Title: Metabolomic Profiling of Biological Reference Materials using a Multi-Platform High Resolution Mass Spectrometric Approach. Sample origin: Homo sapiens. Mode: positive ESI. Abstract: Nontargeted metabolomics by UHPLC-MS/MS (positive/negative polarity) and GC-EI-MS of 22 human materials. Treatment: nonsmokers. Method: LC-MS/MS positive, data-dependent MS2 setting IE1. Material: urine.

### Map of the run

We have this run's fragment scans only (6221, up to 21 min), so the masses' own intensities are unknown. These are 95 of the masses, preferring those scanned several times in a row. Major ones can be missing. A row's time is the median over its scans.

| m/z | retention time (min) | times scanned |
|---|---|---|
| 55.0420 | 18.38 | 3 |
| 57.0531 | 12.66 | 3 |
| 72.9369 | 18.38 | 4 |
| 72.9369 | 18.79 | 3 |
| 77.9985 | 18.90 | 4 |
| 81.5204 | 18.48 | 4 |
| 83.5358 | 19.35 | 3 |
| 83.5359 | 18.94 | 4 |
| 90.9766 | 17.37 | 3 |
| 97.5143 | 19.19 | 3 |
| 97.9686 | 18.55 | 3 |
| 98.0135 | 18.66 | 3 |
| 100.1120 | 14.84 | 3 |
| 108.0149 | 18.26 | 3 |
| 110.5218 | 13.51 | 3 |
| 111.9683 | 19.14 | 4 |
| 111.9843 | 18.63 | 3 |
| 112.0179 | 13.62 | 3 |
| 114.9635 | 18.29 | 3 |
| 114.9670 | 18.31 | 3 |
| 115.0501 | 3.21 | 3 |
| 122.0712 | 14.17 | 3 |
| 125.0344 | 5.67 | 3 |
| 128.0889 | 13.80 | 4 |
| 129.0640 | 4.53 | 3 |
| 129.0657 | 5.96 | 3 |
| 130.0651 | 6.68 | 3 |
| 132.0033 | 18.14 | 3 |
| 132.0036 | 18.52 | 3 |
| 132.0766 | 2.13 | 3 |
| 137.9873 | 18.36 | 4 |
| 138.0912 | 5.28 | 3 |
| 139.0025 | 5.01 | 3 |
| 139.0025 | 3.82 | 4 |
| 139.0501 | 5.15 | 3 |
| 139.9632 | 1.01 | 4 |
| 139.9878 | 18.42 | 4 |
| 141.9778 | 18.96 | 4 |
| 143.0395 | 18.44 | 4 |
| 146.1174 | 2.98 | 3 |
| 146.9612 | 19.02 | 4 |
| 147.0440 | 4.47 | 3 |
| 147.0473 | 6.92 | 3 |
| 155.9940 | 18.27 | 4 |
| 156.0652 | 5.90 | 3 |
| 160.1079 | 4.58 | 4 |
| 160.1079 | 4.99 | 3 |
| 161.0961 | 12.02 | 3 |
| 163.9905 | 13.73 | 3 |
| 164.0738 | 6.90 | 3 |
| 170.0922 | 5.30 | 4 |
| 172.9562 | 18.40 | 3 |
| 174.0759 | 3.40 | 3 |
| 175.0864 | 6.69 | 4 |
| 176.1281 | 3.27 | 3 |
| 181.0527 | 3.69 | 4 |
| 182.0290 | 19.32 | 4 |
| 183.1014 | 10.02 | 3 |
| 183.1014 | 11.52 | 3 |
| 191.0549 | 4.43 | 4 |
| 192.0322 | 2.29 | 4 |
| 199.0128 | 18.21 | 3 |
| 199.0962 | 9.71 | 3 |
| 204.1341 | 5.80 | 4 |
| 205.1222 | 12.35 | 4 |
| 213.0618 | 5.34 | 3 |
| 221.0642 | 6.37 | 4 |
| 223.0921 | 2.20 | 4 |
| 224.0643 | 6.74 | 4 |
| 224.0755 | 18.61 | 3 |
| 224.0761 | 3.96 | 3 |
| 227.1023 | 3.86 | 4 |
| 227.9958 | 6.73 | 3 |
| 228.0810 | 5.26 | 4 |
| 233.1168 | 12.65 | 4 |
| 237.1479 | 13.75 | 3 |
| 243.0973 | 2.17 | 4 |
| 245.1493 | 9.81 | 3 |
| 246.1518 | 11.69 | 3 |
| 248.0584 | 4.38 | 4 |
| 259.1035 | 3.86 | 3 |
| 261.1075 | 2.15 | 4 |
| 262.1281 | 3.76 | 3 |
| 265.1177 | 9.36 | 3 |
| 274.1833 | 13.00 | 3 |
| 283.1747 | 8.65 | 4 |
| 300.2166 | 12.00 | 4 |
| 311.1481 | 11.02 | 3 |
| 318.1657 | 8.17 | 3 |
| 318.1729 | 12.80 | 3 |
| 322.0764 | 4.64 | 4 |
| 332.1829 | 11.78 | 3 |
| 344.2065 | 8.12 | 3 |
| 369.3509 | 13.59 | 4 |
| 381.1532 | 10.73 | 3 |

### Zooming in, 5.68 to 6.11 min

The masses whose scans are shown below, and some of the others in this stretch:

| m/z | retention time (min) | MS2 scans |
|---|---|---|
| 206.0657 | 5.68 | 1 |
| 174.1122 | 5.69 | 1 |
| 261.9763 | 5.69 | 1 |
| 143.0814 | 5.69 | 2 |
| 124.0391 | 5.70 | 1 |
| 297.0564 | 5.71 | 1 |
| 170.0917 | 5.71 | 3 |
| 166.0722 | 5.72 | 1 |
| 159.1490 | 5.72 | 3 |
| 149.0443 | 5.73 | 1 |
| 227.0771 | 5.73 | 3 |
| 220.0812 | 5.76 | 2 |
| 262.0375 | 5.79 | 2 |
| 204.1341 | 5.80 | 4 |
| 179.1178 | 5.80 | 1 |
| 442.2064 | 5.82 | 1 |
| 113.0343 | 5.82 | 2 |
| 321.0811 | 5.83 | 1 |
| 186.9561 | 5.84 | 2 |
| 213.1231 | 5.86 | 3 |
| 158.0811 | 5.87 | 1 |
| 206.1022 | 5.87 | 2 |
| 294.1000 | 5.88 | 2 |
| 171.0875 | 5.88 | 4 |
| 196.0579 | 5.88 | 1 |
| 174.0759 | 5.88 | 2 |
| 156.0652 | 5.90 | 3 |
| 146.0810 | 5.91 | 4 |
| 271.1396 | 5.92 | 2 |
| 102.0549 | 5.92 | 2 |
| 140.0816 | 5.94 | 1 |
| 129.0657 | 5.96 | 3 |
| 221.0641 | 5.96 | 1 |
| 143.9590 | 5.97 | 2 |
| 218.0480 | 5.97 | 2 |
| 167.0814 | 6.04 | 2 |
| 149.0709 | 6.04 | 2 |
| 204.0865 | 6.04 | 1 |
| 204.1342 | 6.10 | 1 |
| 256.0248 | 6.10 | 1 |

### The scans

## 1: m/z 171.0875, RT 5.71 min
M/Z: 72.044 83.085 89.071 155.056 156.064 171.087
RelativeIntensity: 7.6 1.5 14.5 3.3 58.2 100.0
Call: The ion is C6H11N4O2+.
Annotated peaks: m/z 171.087 C6H11N4O2+ precursor; m/z 156.064 C5H8N4O2+•; m/z 155.056 C5H7N4O2+; m/z 89.071 C3H9N2O+; m/z 72.044 C3H6NO+

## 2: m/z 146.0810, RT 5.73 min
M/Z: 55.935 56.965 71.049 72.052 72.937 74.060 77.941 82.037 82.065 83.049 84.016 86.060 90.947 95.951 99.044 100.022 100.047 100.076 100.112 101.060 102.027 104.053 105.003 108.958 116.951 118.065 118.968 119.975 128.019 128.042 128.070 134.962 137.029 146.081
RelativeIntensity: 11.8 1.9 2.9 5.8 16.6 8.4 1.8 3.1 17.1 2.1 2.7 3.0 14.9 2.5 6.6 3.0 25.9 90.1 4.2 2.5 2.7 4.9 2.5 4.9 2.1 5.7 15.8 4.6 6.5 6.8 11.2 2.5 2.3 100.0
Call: Ion C6H12NO3+, likely [M+H]+ of C6H11NO3; structure open. Likely class: Carboxylic acids and derivatives.
Structure candidates for C6H11NO3 [M+H]+, most likely first: O=C(O)C1CCC(O)CN1 (0.07); O=C(O)C1CC(O)CCN1 (0.05); other (0.88)
Annotated peaks: m/z 146.081 C6H12NO3+ precursor; m/z 128.070 C6H10NO2+; m/z 100.076 C5H10NO+; m/z 99.044 C5H7O2+; m/z 82.065 C5H8N+; m/z 74.060 C3H8NO+

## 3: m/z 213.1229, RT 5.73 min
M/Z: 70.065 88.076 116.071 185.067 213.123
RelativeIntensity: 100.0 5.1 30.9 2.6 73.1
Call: Tentatively Pro-Pro, O=C(O)C1CCCN1C(=O)C1CCCN1 or a related isomer (C10H16N2O3, [M+H]+). Likely class: Carboxylic acids and derivatives.
Annotated peaks: m/z 213.123 C10H17N2O3+ precursor; m/z 116.071 C5H10NO2+; m/z 88.076 C4H10NO+; m/z 70.065 C4H8N+

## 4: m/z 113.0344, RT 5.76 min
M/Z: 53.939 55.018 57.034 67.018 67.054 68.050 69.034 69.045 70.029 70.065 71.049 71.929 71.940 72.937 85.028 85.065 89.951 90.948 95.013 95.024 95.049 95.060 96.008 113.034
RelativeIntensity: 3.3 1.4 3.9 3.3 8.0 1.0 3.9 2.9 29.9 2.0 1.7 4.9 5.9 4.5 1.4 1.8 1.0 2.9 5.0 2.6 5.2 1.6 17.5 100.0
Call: Likely Uracil, O=c1cc[nH]c(=O)[nH]1 (C4H4N2O2, [M+H]+).
Structure candidates for C4H4N2O2 [M+H]+, most likely first: Uracil, O=c1cc[nH]c(=O)[nH]1 (0.78); other (0.22)
Annotated peaks: m/z 113.034 C4H5N2O2+ precursor; m/z 96.008 C4H2NO2+; m/z 95.024 C4H3N2O+; m/z 70.029 C3H4NO+; m/z 69.045 C3H5N2+; m/z 57.034 C3H5O+; m/z 55.018 C3H3O+

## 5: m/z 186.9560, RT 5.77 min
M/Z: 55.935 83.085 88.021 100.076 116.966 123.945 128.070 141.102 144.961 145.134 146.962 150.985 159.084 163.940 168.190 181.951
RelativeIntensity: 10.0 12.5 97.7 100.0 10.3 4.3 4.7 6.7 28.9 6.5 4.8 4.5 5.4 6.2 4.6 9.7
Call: Reads as inorganic or metal-containing ion. A better scan would help confirm this.

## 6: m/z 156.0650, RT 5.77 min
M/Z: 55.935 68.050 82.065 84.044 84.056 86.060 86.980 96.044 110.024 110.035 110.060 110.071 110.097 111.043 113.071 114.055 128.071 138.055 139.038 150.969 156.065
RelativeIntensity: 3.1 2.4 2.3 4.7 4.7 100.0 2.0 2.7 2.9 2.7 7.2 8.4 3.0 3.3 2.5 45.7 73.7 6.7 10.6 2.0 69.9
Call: The ion is C7H10NO3+.
Annotated peaks: m/z 156.065 C7H10NO3+ precursor; m/z 138.055 C7H8NO2+; m/z 128.071 C6H10NO2+; m/z 114.055 C5H8NO2+; m/z 110.060 C6H8NO+; m/z 86.060 C4H8NO+; m/z 84.044 C4H6NO+

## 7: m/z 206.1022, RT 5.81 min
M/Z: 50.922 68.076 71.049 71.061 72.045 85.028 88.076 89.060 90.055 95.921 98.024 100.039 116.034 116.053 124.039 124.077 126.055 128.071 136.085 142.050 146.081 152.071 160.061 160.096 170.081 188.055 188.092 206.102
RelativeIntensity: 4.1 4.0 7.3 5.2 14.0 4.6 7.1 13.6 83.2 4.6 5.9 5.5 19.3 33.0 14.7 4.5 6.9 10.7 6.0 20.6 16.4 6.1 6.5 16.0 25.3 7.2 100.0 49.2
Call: Ion C8H16NO5+, likely [M+H]+ of C8H15NO5; structure open.
Structure candidates for C8H15NO5 [M+H]+, most likely first: 3-[(2,3-dihydroxy-3-methylbutanoyl)amino]propanoic acid, CC(C)(O)C(O)C(=O)NCCC(=O)O (0.18); 3-[(2,4-dihydroxy-3-methylbutanoyl)amino]propanoic acid, CC(CO)C(O)C(=O)NCCC(=O)O (0.04); other (0.78)
Annotated peaks: m/z 206.102 C8H16NO5+ precursor; m/z 188.092 C8H14NO4+; m/z 170.081 C8H12NO3+; m/z 160.096 C7H14NO3+; m/z 160.061 C6H10NO4+; m/z 152.071 C8H10NO2+; m/z 146.081 C6H12NO3+; m/z 142.050 C6H8NO3+; m/z 128.071 C6H10NO2+; m/z 126.055 C6H8NO2+; m/z 124.077 C7H10NO+; m/z 124.039 C6H6NO2+; m/z 116.034 C4H6NO3+; m/z 100.039 C4H6NO2+; m/z 98.024 C4H4NO2+; m/z 90.055 C3H8NO2+; m/z 89.060 C4H9O2+; m/z 88.076 C4H10NO+; m/z 85.028 C4H5O2+; m/z 72.045 C3H6NO+; m/z 71.049 C4H7O+

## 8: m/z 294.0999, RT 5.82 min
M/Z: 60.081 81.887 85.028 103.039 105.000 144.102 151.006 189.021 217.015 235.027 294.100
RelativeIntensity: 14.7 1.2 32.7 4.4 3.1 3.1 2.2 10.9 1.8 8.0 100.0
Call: Ion C11H20NO6S+, likely [M+H]+ of C11H19NO6S; structure open. Likely class: Fatty Acyls.
Structure candidates for C11H19NO6S [M+H]+, most likely first: C[N+](C)(C)CC(CC(=O)[O-])OC(=O)CSCC(=O)O (in silico) (0.20); other (0.80)
Annotated peaks: m/z 294.100 C11H20NO6S+ precursor; m/z 235.027 C8H11O6S+; m/z 189.021 C7H9O4S+; m/z 151.006 C4H7O4S+; m/z 144.102 C7H14NO2+; m/z 105.000 C3H5O2S+; m/z 103.039 C4H7O3+; m/z 85.028 C4H5O2+; m/z 60.081 C3H10N+

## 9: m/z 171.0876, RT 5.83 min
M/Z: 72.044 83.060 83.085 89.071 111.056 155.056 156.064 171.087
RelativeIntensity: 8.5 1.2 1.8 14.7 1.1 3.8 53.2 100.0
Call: The ion is C6H11N4O2+.
Annotated peaks: m/z 171.087 C6H11N4O2+ precursor; m/z 156.064 C5H8N4O2+•; m/z 155.056 C5H7N4O2+; m/z 89.071 C3H9N2O+; m/z 72.044 C3H6NO+

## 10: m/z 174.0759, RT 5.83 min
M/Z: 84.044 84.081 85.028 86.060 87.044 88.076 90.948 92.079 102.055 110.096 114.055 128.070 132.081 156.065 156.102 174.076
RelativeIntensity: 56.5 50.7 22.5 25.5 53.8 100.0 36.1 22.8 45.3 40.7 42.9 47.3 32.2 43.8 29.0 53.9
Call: The ion is C7H12NO4+.
Annotated peaks: m/z 174.076 C7H12NO4+ precursor; m/z 156.065 C7H10NO3+; m/z 128.070 C6H10NO2+; m/z 114.055 C5H8NO2+; m/z 102.055 C4H8NO2+; m/z 88.076 C4H10NO+; m/z 87.044 C4H7O2+; m/z 86.060 C4H8NO+; m/z 85.028 C4H5O2+; m/z 84.081 C5H10N+; m/z 84.044 C4H6NO+

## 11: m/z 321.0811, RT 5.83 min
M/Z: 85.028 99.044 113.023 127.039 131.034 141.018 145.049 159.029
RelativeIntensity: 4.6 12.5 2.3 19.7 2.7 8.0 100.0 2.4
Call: Ion C12H17O10+, likely [M+H]+ of C12H16O10; structure open. Likely class: Organooxygen compounds.
Annotated peaks: m/z 145.049 C6H9O4+; m/z 141.018 C6H5O4+; m/z 127.039 C6H7O3+; m/z 99.044 C5H7O2+; m/z 85.028 C4H5O2+

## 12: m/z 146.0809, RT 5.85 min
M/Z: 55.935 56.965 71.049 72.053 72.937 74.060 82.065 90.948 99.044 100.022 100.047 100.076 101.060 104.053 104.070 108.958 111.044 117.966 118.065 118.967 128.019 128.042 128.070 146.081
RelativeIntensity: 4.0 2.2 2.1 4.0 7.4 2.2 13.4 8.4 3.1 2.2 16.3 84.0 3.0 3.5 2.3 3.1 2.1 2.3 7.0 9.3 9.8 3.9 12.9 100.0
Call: Ion C6H12NO3+, likely [M+H]+ of C6H11NO3; structure open. Likely class: Carboxylic acids and derivatives.
Structure candidates for C6H11NO3 [M+H]+, most likely first: O=C(O)C1CCC(O)CN1 (0.07); O=C(O)C1CC(O)CCN1 (0.05); other (0.88)
Annotated peaks: m/z 146.081 C6H12NO3+ precursor; m/z 128.070 C6H10NO2+; m/z 100.076 C5H10NO+; m/z 82.065 C5H8N+

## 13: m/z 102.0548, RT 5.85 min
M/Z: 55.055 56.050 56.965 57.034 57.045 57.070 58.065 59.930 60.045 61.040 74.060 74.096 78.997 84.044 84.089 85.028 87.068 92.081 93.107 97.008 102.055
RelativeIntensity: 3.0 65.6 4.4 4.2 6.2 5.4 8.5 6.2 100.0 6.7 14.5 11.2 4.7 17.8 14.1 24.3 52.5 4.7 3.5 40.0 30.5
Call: The ion is C4H8NO2+. May be an in-source fragment.
Annotated peaks: m/z 102.055 C4H8NO2+ precursor; m/z 85.028 C4H5O2+; m/z 84.044 C4H6NO+; m/z 74.060 C3H8NO+; m/z 60.045 C2H6NO+; m/z 58.065 C3H8N+; m/z 57.034 C3H5O+; m/z 56.050 C3H6N+

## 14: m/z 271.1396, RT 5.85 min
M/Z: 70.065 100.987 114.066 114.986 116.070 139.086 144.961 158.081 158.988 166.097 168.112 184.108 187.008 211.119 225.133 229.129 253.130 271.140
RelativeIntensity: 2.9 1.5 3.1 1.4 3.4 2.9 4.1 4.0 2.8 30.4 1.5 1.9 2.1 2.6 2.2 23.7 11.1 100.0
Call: Ion C11H19N4O4+, likely [M+H]+ of C11H18N4O4; structure open. Likely class: Carboxylic acids and derivatives.
Structure candidates for C11H18N4O4 [M+H]+, most likely first: CC(=O)NC(CCCN=C1NC(=O)C(C)N1)C(=O)O (in silico) (0.20); other (0.80)
Annotated peaks: m/z 271.140 C11H19N4O4+ precursor; m/z 253.130 C11H17N4O3+; m/z 229.129 C9H17N4O3+; m/z 211.119 C9H15N4O2+; m/z 184.108 C8H14N3O2+; m/z 168.112 C8H14N3O+; m/z 166.097 C8H12N3O+; m/z 158.081 C7H12NO3+; m/z 139.086 C7H11N2O+; m/z 116.070 C5H10NO2+; m/z 114.066 C4H8N3O+; m/z 100.987 C3HO4+; m/z 70.065 C4H8N+

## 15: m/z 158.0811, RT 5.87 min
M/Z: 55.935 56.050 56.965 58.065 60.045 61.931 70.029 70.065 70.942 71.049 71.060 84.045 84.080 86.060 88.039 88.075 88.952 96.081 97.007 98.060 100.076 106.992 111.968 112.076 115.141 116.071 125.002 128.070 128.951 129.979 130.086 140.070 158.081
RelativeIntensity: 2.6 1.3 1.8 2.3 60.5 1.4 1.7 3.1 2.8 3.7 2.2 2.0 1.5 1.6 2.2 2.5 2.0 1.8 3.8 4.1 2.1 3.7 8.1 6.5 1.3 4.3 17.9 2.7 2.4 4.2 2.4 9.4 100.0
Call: Best ion formula, uncertain: C7H12NO3+.
Annotated peaks: m/z 158.081 C7H12NO3+ precursor; m/z 140.070 C7H10NO2+; m/z 130.086 C6H12NO2+; m/z 128.070 C6H10NO2+; m/z 116.071 C5H10NO2+; m/z 112.076 C6H10NO+; m/z 98.060 C5H8NO+; m/z 88.075 C4H10NO+; m/z 71.049 C4H7O+; m/z 70.065 C4H8N+; m/z 60.045 C2H6NO+

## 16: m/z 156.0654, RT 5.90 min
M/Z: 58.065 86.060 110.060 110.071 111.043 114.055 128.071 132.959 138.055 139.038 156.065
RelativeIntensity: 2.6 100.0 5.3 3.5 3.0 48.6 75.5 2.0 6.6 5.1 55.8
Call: The ion is C7H10NO3+.
Annotated peaks: m/z 156.065 C7H10NO3+ precursor; m/z 138.055 C7H8NO2+; m/z 128.071 C6H10NO2+; m/z 114.055 C5H8NO2+; m/z 110.060 C6H8NO+; m/z 86.060 C4H8NO+

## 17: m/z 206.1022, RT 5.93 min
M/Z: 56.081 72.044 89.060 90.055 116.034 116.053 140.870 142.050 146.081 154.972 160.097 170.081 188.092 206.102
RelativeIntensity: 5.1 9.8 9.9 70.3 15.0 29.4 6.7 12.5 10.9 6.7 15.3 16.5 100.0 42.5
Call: Ion C8H16NO5+, likely [M+H]+ of C8H15NO5; structure open.
Structure candidates for C8H15NO5 [M+H]+, most likely first: 3-[(2,3-dihydroxy-3-methylbutanoyl)amino]propanoic acid, CC(C)(O)C(O)C(=O)NCCC(=O)O (0.18); 3-[(2,4-dihydroxy-3-methylbutanoyl)amino]propanoic acid, CC(CO)C(O)C(=O)NCCC(=O)O (0.04); other (0.78)
Annotated peaks: m/z 206.102 C8H16NO5+ precursor; m/z 188.092 C8H14NO4+; m/z 170.081 C8H12NO3+; m/z 160.097 C7H14NO3+; m/z 146.081 C6H12NO3+; m/z 142.050 C6H8NO3+; m/z 116.034 C4H6NO3+; m/z 90.055 C3H8NO2+; m/z 89.060 C4H9O2+; m/z 72.044 C3H6NO+

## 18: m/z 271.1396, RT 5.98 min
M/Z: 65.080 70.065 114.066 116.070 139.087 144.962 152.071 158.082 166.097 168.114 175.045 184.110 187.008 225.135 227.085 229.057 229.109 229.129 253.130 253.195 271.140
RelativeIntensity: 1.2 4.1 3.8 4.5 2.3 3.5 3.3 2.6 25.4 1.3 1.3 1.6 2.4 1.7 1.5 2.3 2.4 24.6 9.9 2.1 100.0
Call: Ion C11H19N4O4+, likely [M+H]+ of C11H18N4O4; structure open. Likely class: Carboxylic acids and derivatives.
Structure candidates for C11H18N4O4 [M+H]+, most likely first: CC(=O)NC(CCCN=C1NC(=O)C(C)N1)C(=O)O (in silico) (0.20); other (0.80)
Annotated peaks: m/z 271.140 C11H19N4O4+ precursor; m/z 253.130 C11H17N4O3+; m/z 229.129 C9H17N4O3+; m/z 225.135 C10H17N4O2+; m/z 168.114 C8H14N3O+; m/z 166.097 C8H12N3O+; m/z 158.082 C7H12NO3+; m/z 152.071 C8H10NO2+; m/z 139.087 C7H11N2O+; m/z 116.070 C5H10NO2+; m/z 114.066 C4H8N3O+; m/z 70.065 C4H8N+

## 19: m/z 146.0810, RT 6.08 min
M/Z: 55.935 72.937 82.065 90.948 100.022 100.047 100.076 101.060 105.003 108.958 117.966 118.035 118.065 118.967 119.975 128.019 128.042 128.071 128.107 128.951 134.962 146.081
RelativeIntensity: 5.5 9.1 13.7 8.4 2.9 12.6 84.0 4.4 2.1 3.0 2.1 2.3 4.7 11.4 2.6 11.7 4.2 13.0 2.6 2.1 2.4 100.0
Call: Ion C6H12NO3+, likely [M+H]+ of C6H11NO3; structure open. Likely class: Carboxylic acids and derivatives.
Structure candidates for C6H11NO3 [M+H]+, most likely first: O=C(O)C1CCC(O)CN1 (0.07); O=C(O)C1CC(O)CCN1 (0.05); other (0.88)
Annotated peaks: m/z 146.081 C6H12NO3+ precursor; m/z 128.071 C6H10NO2+; m/z 101.060 C5H9O2+; m/z 100.076 C5H10NO+; m/z 82.065 C5H8N+

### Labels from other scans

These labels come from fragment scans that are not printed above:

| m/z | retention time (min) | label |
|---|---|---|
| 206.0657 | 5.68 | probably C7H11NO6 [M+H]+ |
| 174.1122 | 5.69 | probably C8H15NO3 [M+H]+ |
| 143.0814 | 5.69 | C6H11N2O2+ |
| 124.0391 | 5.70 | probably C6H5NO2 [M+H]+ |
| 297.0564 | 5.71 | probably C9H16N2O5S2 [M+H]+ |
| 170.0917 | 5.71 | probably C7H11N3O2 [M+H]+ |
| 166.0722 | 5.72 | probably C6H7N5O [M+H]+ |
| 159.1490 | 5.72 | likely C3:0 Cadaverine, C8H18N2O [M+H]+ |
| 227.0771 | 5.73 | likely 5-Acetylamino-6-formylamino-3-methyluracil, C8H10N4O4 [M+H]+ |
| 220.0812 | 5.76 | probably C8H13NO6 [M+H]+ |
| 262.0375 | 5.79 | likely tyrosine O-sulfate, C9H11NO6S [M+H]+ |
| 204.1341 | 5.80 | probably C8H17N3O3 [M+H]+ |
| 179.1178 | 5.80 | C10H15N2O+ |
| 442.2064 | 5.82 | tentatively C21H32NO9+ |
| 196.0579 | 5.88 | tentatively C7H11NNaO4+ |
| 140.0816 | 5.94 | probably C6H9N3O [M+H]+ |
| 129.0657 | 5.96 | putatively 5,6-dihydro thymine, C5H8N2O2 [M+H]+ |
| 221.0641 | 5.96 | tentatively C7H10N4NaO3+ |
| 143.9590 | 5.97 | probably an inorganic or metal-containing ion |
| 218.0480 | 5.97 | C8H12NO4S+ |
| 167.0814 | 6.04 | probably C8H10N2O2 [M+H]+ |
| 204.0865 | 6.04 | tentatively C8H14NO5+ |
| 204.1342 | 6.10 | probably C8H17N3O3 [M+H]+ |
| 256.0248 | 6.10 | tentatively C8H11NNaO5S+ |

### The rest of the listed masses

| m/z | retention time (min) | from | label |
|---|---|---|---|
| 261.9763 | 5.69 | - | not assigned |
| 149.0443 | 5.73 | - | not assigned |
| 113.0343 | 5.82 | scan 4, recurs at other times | likely Uracil, C4H4N2O2 [M+H]+ (perhaps background, or a peak's tail) |
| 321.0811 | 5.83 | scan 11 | probably C12H16O10 [M+H]+ |
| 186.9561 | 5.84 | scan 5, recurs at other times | probably an inorganic or metal-containing ion (perhaps background, or a peak's tail) |
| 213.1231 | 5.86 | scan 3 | tentatively Pro-Pro or an isomer, C10H16N2O3 [M+H]+ |
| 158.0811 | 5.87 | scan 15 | tentatively C7H12NO3+ |
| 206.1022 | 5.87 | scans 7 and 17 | probably C8H15NO5 [M+H]+ |
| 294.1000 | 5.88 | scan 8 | probably C11H19NO6S [M+H]+ |
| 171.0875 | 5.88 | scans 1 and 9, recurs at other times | C6H11N4O2+ (perhaps background, or a peak's tail) |
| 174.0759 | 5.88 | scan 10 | C7H12NO4+ |
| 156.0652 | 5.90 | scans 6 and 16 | C7H10NO3+ |
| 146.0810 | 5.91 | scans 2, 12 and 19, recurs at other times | probably C6H11NO3 [M+H]+ (perhaps background, or a peak's tail) |
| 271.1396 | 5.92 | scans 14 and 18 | probably C11H18N4O4 [M+H]+ |
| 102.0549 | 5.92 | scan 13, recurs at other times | C4H8NO2+ (perhaps background, or a peak's tail) |
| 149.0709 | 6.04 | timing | probably [M+H-H2O]+ of the molecule that gives 167.0814 (C8H10N2O2) |

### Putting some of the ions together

- At 6.04 min, 2 masses probably come from one molecule, C8H10N2O2: 167.0814 [M+H]+ and 149.0709 [M+H-H2O]+.